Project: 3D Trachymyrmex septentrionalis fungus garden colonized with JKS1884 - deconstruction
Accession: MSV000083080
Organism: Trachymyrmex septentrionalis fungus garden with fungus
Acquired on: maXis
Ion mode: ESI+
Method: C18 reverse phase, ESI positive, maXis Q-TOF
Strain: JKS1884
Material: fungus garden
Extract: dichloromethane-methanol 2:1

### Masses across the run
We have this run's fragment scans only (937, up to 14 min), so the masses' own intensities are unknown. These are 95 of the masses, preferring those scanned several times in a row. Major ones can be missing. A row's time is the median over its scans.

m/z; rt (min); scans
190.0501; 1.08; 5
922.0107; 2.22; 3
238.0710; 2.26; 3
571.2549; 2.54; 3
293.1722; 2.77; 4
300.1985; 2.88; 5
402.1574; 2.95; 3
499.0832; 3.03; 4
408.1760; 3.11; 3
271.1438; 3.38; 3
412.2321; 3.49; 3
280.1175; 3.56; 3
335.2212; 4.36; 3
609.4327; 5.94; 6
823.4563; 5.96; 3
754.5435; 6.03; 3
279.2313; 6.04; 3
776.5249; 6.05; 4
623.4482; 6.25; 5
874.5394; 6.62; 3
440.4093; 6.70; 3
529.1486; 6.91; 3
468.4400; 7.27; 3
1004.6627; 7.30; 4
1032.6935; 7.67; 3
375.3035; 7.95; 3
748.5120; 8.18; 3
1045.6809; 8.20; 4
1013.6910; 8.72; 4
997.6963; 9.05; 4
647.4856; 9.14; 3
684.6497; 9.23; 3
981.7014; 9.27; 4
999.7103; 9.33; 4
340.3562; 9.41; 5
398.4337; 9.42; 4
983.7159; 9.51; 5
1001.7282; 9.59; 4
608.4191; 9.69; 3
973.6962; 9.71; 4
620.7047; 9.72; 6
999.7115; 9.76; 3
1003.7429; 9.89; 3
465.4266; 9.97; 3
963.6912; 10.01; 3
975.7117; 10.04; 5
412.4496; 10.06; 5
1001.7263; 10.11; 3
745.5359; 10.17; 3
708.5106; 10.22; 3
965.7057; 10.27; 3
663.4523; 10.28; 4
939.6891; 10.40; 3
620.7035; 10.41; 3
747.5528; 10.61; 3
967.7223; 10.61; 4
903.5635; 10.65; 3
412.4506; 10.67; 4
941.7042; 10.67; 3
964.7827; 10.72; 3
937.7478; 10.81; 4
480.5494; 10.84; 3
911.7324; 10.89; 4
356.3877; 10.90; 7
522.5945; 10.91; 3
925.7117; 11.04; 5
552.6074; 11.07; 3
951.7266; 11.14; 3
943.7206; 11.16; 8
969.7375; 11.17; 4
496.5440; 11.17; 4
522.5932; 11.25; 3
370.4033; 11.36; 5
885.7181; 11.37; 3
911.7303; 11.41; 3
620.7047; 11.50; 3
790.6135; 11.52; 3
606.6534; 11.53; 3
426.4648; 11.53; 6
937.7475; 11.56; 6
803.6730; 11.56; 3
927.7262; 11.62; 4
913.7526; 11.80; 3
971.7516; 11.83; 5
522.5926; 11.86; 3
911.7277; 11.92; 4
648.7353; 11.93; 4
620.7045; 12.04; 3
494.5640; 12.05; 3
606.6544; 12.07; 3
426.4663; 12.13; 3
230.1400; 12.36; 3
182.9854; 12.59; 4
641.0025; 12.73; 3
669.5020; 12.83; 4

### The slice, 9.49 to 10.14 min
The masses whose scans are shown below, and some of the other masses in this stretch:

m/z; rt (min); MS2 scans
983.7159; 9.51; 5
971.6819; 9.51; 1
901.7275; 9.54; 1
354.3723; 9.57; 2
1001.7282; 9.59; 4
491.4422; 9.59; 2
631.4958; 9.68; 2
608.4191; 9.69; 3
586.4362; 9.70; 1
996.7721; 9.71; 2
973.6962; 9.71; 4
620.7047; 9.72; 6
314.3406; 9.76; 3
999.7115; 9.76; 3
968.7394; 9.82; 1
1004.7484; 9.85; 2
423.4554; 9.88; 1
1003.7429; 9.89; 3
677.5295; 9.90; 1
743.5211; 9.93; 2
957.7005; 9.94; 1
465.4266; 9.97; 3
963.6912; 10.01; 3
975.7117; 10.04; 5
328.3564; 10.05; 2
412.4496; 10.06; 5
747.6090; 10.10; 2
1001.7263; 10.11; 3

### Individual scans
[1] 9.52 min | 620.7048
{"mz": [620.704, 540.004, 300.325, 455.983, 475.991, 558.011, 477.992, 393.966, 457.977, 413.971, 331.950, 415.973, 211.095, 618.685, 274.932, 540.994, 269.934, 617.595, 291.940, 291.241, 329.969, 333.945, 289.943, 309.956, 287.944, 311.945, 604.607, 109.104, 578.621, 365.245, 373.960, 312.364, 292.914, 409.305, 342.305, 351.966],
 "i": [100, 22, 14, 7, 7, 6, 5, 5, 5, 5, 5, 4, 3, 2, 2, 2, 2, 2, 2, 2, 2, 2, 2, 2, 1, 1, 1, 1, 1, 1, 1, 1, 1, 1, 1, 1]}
Likely inorganic or metal-containing ion.

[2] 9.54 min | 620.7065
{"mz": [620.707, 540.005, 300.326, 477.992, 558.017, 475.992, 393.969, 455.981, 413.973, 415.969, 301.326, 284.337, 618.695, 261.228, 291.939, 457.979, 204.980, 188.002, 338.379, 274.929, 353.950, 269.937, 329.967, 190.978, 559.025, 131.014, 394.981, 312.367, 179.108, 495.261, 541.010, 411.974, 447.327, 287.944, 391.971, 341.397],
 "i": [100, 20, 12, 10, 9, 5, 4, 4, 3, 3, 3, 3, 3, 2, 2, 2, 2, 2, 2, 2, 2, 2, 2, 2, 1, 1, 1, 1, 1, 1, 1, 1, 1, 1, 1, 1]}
Likely inorganic or metal-containing ion.

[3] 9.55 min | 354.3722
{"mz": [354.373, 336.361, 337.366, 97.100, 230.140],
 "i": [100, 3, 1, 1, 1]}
Tentative composition C23H48NO+. A better scan would help confirm this.

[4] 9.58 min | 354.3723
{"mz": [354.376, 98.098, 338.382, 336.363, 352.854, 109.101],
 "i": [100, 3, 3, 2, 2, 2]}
Tentative composition C23H48NO+.

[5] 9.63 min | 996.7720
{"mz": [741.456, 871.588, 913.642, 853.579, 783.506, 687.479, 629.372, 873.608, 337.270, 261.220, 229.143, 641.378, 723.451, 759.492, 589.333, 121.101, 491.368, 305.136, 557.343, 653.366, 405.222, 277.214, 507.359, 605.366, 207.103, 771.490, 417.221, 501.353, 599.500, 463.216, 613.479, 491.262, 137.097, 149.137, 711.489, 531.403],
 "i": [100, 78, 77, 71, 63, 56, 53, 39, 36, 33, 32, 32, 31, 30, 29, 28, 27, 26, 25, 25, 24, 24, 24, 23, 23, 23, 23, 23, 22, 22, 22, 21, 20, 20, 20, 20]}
Low-mass fragments fit 137.097 C9H13O+, 121.101 C9H13+.

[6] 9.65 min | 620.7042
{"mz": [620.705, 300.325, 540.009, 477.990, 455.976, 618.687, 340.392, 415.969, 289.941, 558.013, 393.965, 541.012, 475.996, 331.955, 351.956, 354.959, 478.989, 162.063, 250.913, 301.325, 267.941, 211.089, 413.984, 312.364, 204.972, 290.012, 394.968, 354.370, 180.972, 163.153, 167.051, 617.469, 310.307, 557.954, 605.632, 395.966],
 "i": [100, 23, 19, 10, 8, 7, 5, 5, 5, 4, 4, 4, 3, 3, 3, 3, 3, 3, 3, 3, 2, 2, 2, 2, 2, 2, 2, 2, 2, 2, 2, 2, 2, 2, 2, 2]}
Likely inorganic or metal-containing ion. A better scan would help confirm this.

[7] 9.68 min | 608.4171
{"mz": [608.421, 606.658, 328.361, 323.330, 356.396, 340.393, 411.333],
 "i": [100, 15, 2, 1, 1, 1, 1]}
Tentative composition C36H60NNaO3P+. This ion alone may not settle the call.

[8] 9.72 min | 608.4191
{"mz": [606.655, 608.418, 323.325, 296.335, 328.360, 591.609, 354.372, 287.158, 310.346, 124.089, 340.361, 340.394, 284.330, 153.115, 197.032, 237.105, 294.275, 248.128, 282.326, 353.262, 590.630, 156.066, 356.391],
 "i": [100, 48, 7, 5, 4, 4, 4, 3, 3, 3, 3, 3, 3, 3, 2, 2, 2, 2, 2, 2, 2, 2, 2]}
Tentative composition C36H60NNaO3P+. This ion alone may not settle the call.

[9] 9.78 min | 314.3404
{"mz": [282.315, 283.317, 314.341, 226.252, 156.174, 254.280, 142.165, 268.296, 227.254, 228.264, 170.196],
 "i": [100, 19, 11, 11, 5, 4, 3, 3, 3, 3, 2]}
Ranked ion formulas (unconfirmed): C20H44NO+ 0.39. Precursor loses CH4O to 282.315.

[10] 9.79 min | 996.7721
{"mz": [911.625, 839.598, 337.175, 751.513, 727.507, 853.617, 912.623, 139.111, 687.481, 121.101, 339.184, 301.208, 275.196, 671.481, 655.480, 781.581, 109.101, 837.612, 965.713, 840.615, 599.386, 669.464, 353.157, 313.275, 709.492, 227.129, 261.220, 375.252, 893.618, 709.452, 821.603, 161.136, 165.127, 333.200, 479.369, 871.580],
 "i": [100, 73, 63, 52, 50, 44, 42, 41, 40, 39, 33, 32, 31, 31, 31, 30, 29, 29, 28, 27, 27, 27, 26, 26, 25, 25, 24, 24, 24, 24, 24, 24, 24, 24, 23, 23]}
Low-mass fragments fit 121.101 C9H13+, 109.101 C8H13+.

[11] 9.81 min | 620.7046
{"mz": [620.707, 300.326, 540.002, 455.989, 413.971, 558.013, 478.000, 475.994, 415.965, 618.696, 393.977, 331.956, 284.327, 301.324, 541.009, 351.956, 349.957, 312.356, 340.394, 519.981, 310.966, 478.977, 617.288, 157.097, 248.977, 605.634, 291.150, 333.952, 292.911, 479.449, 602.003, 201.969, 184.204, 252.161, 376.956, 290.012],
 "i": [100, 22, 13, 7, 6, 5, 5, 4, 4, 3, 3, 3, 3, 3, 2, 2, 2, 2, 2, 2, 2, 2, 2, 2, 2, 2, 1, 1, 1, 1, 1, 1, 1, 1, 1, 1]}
Likely inorganic or metal-containing ion. A better scan would help confirm this.

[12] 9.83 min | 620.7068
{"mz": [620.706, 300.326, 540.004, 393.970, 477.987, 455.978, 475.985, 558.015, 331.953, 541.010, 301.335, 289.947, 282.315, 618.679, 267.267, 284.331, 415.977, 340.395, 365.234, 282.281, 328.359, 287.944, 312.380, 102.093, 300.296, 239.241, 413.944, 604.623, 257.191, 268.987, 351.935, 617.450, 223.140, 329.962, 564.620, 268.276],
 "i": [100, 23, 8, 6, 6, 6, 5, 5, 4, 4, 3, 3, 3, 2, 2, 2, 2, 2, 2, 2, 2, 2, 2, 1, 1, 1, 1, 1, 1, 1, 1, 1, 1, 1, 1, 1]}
Likely inorganic or metal-containing ion. A better scan would help confirm this.

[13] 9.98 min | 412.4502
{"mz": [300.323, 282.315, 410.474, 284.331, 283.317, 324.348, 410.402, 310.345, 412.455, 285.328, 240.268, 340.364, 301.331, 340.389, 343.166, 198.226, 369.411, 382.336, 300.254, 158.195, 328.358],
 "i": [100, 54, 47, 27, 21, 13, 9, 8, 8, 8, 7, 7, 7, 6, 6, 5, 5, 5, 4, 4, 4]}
Tentative composition C27H58NO+. A better scan would help confirm this.

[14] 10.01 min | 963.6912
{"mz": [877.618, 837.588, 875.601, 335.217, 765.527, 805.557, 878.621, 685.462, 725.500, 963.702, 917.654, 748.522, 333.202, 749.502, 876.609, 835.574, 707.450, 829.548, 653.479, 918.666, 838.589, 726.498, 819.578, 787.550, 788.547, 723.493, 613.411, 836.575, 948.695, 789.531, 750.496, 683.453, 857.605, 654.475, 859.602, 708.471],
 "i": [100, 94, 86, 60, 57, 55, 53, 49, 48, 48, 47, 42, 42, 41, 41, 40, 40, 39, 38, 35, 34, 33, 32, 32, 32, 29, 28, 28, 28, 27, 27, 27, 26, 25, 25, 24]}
Precursor loses C2H6O to 917.654.

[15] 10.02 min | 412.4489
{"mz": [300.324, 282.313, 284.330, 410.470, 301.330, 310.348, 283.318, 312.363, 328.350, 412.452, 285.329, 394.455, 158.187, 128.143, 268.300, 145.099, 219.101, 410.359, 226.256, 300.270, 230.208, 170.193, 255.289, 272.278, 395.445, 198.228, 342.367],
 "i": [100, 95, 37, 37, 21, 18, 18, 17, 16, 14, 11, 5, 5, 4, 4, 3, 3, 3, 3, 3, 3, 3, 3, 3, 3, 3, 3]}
Tentative composition C27H58NO+. A better scan would help confirm this.

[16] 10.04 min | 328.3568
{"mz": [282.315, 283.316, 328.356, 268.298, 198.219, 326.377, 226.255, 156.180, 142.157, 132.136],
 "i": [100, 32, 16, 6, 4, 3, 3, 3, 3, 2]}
Tentative composition C21H46NO+. The call may need more than this one scan.
Fragment ions:
- 328.356 precursor
- 282.315 C19H40N+ loss of C2H6O

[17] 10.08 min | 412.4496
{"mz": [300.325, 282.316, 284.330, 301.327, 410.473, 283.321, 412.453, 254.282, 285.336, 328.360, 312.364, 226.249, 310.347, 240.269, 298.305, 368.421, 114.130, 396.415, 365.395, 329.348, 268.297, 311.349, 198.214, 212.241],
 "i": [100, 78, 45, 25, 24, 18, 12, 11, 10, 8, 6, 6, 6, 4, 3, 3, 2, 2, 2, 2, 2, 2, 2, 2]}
Likely formula C27H58NO ([M]+, ion C27H58NO+). A better scan would help confirm this.
Fragment ions:
- 412.453 precursor
- 312.364 C21H46N+
- 310.347 C21H44N+
- 300.325 C19H42NO+
- 284.330 C19H42N+
- 282.316 C19H40N+

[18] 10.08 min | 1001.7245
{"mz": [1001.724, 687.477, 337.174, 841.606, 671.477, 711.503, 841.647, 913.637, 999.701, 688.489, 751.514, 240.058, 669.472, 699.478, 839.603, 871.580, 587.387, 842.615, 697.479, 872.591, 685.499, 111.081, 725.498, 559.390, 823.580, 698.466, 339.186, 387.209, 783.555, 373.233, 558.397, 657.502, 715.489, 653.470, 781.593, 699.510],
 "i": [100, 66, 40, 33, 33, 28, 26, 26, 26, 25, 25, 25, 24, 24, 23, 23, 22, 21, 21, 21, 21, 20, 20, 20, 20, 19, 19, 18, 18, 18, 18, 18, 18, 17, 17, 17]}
Low-mass fragments fit 111.081 C7H11O+.

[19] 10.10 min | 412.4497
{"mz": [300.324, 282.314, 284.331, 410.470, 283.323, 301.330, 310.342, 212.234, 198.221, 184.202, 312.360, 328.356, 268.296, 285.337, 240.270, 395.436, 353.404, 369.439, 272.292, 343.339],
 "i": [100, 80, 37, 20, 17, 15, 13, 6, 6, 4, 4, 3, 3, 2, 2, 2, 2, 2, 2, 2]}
Tentative composition C27H58NO+. A better scan would help confirm this.

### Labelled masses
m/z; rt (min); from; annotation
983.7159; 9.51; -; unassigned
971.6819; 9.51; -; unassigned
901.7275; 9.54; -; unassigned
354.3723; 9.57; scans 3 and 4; tentatively C23H48NO+
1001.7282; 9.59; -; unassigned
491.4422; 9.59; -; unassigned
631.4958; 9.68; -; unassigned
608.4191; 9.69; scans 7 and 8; tentatively C36H60NNaO3P+
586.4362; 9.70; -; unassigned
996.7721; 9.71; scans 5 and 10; unassigned
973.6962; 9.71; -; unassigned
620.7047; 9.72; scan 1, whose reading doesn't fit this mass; unassigned
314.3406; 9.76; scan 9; unassigned
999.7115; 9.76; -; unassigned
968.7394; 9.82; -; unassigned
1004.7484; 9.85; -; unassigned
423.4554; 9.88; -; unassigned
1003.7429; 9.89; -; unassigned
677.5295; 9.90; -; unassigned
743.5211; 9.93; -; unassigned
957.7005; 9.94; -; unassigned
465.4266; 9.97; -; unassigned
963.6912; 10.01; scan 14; unassigned
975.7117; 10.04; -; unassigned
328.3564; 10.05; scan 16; tentatively C21H46NO+
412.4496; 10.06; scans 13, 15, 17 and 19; probably C27H58NO [M]+
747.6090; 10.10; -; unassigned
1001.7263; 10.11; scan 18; unassigned